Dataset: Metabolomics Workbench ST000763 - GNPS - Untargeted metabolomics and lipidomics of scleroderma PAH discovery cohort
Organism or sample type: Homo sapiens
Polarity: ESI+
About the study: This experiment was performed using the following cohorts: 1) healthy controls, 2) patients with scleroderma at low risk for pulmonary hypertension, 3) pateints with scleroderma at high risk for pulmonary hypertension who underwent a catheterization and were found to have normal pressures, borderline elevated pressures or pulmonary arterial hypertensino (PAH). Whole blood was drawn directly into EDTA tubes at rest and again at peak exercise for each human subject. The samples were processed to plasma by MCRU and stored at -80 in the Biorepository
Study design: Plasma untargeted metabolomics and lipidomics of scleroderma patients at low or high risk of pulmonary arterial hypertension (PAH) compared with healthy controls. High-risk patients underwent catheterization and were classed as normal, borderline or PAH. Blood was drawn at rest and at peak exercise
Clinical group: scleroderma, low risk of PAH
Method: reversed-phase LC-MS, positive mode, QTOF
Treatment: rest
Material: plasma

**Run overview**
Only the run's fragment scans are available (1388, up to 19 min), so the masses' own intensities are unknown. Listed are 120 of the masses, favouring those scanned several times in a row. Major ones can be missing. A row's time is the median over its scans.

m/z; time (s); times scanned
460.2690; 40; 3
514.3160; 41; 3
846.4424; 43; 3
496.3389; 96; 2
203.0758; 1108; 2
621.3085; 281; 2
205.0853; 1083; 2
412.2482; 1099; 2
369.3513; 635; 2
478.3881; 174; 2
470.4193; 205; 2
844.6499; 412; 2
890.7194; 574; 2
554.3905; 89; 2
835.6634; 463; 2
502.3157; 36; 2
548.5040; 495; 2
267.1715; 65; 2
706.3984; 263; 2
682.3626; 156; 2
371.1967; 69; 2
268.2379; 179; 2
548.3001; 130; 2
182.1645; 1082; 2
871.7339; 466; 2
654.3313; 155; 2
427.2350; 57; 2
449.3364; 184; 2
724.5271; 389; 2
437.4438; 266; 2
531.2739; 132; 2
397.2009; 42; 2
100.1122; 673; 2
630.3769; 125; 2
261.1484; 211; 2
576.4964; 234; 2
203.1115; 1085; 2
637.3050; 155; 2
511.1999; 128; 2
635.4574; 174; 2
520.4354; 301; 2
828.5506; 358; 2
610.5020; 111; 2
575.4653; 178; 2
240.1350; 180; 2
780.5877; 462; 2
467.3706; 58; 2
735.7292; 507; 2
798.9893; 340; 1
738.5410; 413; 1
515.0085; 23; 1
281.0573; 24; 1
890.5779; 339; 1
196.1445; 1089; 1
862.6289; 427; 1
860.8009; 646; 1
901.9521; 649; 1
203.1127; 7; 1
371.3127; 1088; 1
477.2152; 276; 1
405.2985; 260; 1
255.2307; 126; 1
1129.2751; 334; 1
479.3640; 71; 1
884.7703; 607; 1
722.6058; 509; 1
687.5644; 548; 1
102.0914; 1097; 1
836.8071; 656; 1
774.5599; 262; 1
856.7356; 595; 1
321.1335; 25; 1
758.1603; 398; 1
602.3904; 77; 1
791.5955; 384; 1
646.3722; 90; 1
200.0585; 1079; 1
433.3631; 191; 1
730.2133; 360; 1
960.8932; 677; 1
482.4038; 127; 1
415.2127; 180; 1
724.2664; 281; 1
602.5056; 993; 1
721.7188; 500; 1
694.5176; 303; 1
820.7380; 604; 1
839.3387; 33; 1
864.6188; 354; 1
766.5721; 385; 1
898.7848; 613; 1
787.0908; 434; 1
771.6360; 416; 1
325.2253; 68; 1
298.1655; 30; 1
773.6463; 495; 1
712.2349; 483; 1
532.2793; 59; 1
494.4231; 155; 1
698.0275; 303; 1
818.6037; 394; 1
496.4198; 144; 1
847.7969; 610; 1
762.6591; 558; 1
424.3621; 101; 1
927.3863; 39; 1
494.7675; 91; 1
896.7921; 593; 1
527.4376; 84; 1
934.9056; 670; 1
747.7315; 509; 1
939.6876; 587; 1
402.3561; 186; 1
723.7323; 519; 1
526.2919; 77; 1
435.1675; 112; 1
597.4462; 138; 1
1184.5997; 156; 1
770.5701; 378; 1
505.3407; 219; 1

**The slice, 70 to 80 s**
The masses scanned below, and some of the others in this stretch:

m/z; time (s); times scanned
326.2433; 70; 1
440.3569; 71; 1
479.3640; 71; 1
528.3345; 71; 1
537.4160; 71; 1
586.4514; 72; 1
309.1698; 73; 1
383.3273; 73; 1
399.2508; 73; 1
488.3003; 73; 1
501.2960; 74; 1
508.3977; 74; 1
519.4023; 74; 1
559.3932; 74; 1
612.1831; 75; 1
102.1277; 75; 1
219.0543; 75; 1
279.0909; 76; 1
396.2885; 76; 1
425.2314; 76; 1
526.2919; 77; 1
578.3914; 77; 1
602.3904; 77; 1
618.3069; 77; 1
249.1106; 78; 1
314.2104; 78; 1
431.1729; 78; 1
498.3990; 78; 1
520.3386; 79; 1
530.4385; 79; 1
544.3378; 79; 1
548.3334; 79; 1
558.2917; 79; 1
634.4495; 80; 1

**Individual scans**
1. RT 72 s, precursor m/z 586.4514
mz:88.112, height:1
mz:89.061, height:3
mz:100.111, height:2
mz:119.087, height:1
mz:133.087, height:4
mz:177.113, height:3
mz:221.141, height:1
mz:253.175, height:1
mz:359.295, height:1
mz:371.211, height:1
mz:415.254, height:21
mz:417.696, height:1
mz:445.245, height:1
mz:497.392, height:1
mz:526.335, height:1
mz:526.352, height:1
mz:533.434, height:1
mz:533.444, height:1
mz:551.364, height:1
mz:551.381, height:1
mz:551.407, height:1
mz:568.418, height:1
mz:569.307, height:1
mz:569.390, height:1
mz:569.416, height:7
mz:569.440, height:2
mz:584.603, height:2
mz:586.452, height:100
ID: Ion C29H64NO10+, likely [M+NH4]+ of C29H60O10; structure open. Likely class: Organooxygen compounds.
Fragment ions:
- 586.452: C29H64NO10+ precursor
- 415.254: C18H39O10+
- 177.113: C8H17O4+
- 133.087: C6H13O3+
Possible structures for C29H60O10 [M+NH4]+ (probability):
- CCCCCCCCCCCOCCOCCOCCOCCOCCOCCOCCOCCOCCO: 0.24
- CCCCCCCCCC(C)OCCOCCOCCOCCOCCOCCOCCOCCOCCO (in silico): 0.05
- not listed: 0.71

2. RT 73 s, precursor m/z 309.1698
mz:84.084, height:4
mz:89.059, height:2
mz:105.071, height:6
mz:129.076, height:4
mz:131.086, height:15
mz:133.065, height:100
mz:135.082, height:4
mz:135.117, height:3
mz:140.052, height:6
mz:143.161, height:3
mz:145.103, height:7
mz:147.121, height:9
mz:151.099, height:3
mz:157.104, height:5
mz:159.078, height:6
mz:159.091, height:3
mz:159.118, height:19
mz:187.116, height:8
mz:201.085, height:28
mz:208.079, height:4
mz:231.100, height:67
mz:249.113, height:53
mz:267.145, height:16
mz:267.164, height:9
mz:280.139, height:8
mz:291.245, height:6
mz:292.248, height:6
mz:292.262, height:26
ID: Ion formula probably C17H25O5+. A better scan would help confirm this.
Fragment ions:
- 249.113: C14H17O4+ (loss of C3H8O)
- 159.118: C12H15+
- 133.065: C9H9O+
- 131.086: C10H11+
- 105.071: C8H9+

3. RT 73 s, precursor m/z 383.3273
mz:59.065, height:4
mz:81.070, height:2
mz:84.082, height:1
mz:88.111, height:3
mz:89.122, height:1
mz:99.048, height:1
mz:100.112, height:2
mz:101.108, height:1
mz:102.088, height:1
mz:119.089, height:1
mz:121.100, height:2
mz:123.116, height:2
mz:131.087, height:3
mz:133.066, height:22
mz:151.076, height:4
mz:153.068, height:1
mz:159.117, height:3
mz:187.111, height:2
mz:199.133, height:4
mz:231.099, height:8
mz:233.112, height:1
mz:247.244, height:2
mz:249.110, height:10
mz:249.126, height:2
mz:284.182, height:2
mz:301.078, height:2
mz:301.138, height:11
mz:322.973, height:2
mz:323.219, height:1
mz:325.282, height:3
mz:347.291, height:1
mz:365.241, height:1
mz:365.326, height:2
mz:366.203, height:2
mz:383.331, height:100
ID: Small ions: 159.117 C12H15+, 151.076 C9H11O2+, 131.087 C10H11+, 123.116 C9H15+, 101.108 C5H13N2+, 100.112 C6H14N+, 81.070 C6H9+.

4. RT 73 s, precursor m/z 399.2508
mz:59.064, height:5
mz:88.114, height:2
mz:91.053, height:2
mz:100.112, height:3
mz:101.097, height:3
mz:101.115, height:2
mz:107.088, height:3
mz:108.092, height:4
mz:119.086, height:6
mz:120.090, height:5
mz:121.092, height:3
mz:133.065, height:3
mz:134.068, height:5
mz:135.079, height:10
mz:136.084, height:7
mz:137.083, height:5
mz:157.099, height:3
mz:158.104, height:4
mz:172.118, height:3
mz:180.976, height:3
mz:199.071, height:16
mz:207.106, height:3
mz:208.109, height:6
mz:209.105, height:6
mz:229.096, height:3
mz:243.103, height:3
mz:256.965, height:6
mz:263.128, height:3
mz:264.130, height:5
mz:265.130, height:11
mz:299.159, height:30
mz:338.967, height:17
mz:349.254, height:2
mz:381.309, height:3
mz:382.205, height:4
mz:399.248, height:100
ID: Ion formula probably C18H40O7P+.

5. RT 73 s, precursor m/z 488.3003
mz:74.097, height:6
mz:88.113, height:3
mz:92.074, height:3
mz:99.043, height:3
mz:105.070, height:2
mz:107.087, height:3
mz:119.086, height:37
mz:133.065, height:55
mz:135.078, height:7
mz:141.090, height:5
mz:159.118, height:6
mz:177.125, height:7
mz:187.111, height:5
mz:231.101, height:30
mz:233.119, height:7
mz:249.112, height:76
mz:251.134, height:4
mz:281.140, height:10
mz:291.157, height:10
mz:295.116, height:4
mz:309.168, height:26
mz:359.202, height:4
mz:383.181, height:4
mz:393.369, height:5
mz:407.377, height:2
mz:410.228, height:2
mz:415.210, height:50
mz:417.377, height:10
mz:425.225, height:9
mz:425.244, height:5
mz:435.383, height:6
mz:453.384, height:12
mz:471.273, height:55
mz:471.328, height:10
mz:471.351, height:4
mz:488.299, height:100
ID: Ion formula probably C28H42NO6+.
Fragment ions:
- 488.299: C28H42NO6+ precursor
- 471.273: C28H39O6+ (loss of NH3)
- 415.210: C24H31O6+ (loss of C4H11N)
- 359.202: C25H27O2+
- 309.168: C17H25O5+
- 295.116: C15H19O6+
- 291.157: C17H23O4+
- 281.140: C15H21O5+
- 249.112: C14H17O4+
- 233.119: C14H17O3+
- 231.101: C14H15O3+
- 187.111: C13H15O+
- 159.118: C12H15+
- 141.090: C8H13O2+
- 133.065: C9H9O+
- 119.086: C9H11+

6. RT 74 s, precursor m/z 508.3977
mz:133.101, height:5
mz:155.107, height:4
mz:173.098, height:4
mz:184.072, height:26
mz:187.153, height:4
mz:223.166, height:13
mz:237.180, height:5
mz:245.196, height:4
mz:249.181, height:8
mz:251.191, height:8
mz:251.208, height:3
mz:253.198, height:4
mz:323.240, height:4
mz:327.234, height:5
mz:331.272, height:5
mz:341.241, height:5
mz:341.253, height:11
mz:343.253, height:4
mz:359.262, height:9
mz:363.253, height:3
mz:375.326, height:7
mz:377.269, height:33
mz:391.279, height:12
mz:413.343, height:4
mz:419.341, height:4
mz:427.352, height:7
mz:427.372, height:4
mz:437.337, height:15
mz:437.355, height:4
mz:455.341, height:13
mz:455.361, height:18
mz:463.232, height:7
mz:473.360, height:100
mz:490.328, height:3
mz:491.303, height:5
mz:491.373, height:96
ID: Ion C30H54NO5+, likely [M+NH4]+ of C30H50O5; structure open. A better scan would help confirm this.
Fragment ions:
- 491.373: C30H51O5+ (loss of NH3)
- 473.360: C30H49O4+ (loss of H2O + NH3)
- 413.343: C28H45O2+
- 377.269: C23H37O4+
- 375.326: C25H43O2+
- 133.101: C10H13+

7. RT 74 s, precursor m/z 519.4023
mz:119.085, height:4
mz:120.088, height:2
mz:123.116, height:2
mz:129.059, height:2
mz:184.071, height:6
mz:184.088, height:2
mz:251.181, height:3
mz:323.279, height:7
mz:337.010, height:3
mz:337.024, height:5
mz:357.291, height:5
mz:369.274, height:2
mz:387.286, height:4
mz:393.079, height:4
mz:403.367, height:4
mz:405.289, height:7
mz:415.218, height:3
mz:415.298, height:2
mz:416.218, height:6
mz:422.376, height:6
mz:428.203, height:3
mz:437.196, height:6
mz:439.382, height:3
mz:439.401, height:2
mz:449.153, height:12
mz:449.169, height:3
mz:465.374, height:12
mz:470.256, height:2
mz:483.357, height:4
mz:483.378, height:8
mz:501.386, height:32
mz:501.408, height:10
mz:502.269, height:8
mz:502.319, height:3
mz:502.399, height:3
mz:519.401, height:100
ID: Precursor loses 3 H2O to 465.374. Small ions: 123.116 C9H15+.

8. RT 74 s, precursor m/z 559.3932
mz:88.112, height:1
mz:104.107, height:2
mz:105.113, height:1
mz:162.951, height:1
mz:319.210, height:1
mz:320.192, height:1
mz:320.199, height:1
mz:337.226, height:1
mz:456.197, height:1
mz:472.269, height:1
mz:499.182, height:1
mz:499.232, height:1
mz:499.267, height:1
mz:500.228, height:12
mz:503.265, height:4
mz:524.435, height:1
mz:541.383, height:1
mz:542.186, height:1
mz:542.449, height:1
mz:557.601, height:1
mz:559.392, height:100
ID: Small ions: 104.107 C5H14NO+, 88.112 C5H14N+. Possible markers: 104.107 (choline).

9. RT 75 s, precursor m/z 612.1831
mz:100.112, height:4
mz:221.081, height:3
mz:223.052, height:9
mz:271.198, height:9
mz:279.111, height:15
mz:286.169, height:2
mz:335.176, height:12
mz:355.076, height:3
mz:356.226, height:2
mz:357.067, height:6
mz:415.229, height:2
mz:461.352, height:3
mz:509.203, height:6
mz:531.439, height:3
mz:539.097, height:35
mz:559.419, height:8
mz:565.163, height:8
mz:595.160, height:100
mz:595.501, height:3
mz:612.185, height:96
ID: Precursor loses NH3 to 595.160. Candidate ion formulas, none certain: C26H34N3O12S+ 0.09.

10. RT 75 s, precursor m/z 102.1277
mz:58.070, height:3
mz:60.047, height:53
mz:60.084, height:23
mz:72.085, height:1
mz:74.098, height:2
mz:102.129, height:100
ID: Ion formula probably C6H16N+.

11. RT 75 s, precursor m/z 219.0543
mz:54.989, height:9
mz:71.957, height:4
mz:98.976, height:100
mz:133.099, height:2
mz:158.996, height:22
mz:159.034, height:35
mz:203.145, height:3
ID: Reads as metal adduct ion.

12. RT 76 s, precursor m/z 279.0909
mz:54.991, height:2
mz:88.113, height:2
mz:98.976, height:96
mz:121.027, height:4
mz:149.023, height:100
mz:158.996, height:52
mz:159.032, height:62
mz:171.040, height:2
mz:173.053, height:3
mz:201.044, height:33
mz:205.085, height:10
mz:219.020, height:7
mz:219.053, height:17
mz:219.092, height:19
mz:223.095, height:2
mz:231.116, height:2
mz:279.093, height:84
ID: Reads as metal adduct ion.

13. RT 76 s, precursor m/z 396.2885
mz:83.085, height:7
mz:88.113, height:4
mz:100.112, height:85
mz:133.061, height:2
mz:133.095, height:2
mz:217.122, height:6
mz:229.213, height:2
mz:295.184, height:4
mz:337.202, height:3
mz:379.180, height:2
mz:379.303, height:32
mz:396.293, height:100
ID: Small ions: 100.112 C6H14N+, 83.085 C6H11+.

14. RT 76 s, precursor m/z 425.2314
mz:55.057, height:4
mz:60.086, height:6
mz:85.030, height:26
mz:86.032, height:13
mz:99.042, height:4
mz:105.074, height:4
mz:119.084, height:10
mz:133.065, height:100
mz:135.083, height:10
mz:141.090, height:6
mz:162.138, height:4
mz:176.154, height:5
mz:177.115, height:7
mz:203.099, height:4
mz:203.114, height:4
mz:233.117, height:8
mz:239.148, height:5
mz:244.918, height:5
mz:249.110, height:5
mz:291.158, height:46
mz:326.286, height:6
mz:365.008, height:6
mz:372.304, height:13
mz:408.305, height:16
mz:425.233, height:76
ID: Ion formula probably C26H33O5+. A better scan would help confirm this.
Fragment ions:
- 425.233: C26H33O5+ precursor
- 291.158: C17H23O4+
- 233.117: C14H17O3+
- 133.065: C9H9O+

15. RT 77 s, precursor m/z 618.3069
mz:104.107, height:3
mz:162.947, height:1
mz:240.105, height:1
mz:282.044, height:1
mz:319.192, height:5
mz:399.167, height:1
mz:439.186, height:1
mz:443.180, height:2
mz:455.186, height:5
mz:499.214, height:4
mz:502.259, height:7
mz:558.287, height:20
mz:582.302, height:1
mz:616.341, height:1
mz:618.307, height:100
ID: Precursor loses C2H4O2 to 558.287. Small ions: 104.107 C5H14NO+.

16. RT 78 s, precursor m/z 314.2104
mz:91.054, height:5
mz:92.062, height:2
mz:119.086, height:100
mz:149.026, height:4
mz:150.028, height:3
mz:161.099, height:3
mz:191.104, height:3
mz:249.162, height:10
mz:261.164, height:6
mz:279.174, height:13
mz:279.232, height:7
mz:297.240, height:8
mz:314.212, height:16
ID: Ion C20H28NO2+, likely [M+NH4]+ of C20H24O2; structure open.
Fragment ions:
- 314.212: C20H28NO2+ precursor
- 279.174: C20H23O+ (loss of H2O + NH3)
- 261.164: C20H21+ (loss of 2 H2O + NH3)
- 119.086: C9H11+
- 91.054: C7H7+

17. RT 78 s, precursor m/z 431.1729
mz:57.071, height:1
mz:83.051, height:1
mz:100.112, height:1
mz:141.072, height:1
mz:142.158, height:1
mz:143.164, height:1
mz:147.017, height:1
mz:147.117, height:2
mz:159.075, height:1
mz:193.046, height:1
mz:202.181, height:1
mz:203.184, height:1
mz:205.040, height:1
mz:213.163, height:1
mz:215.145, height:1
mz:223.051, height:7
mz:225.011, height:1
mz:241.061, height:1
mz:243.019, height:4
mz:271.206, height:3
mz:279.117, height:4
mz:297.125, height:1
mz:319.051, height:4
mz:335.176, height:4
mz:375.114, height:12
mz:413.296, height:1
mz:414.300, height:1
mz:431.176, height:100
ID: Small ions: 147.117 C11H15+, 142.158 C9H20N+, 100.112 C6H14N+.

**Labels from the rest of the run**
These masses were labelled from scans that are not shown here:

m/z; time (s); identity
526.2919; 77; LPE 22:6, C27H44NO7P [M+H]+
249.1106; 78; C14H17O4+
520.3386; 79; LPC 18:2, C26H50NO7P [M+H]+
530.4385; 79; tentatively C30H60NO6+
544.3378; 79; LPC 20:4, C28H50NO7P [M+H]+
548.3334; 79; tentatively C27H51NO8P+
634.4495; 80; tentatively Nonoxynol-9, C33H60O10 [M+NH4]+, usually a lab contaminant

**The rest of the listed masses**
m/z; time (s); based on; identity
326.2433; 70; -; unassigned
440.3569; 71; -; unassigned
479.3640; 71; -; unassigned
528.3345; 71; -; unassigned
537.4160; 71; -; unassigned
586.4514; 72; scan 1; probably C29H60O10 [M+NH4]+
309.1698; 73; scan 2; tentatively C17H25O5+
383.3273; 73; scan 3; unassigned
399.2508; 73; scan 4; tentatively C18H40O7P+
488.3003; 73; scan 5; tentatively C28H42NO6+
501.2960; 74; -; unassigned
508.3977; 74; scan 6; probably C30H50O5 [M+NH4]+
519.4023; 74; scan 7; unassigned
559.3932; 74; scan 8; unassigned
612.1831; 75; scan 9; unassigned
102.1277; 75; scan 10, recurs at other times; tentatively C6H16N+ (perhaps background, or a peak's tail)
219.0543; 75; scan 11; probably a metal adduct ion
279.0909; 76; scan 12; probably a metal adduct ion
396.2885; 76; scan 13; unassigned
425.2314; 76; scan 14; tentatively C26H33O5+
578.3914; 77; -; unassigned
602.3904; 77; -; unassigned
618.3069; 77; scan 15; unassigned
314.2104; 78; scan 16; probably C20H24O2 [M+NH4]+
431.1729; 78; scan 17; unassigned
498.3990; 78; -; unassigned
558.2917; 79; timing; probably [M+K]+ of the molecule that gives 520.3386 (LPC 18:2)

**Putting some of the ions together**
- At 79 s, 2 masses probably come from one molecule, LPC 18:2 (C26H50NO7P): 520.3386 [M+H]+ and 558.2917 [M+K]+.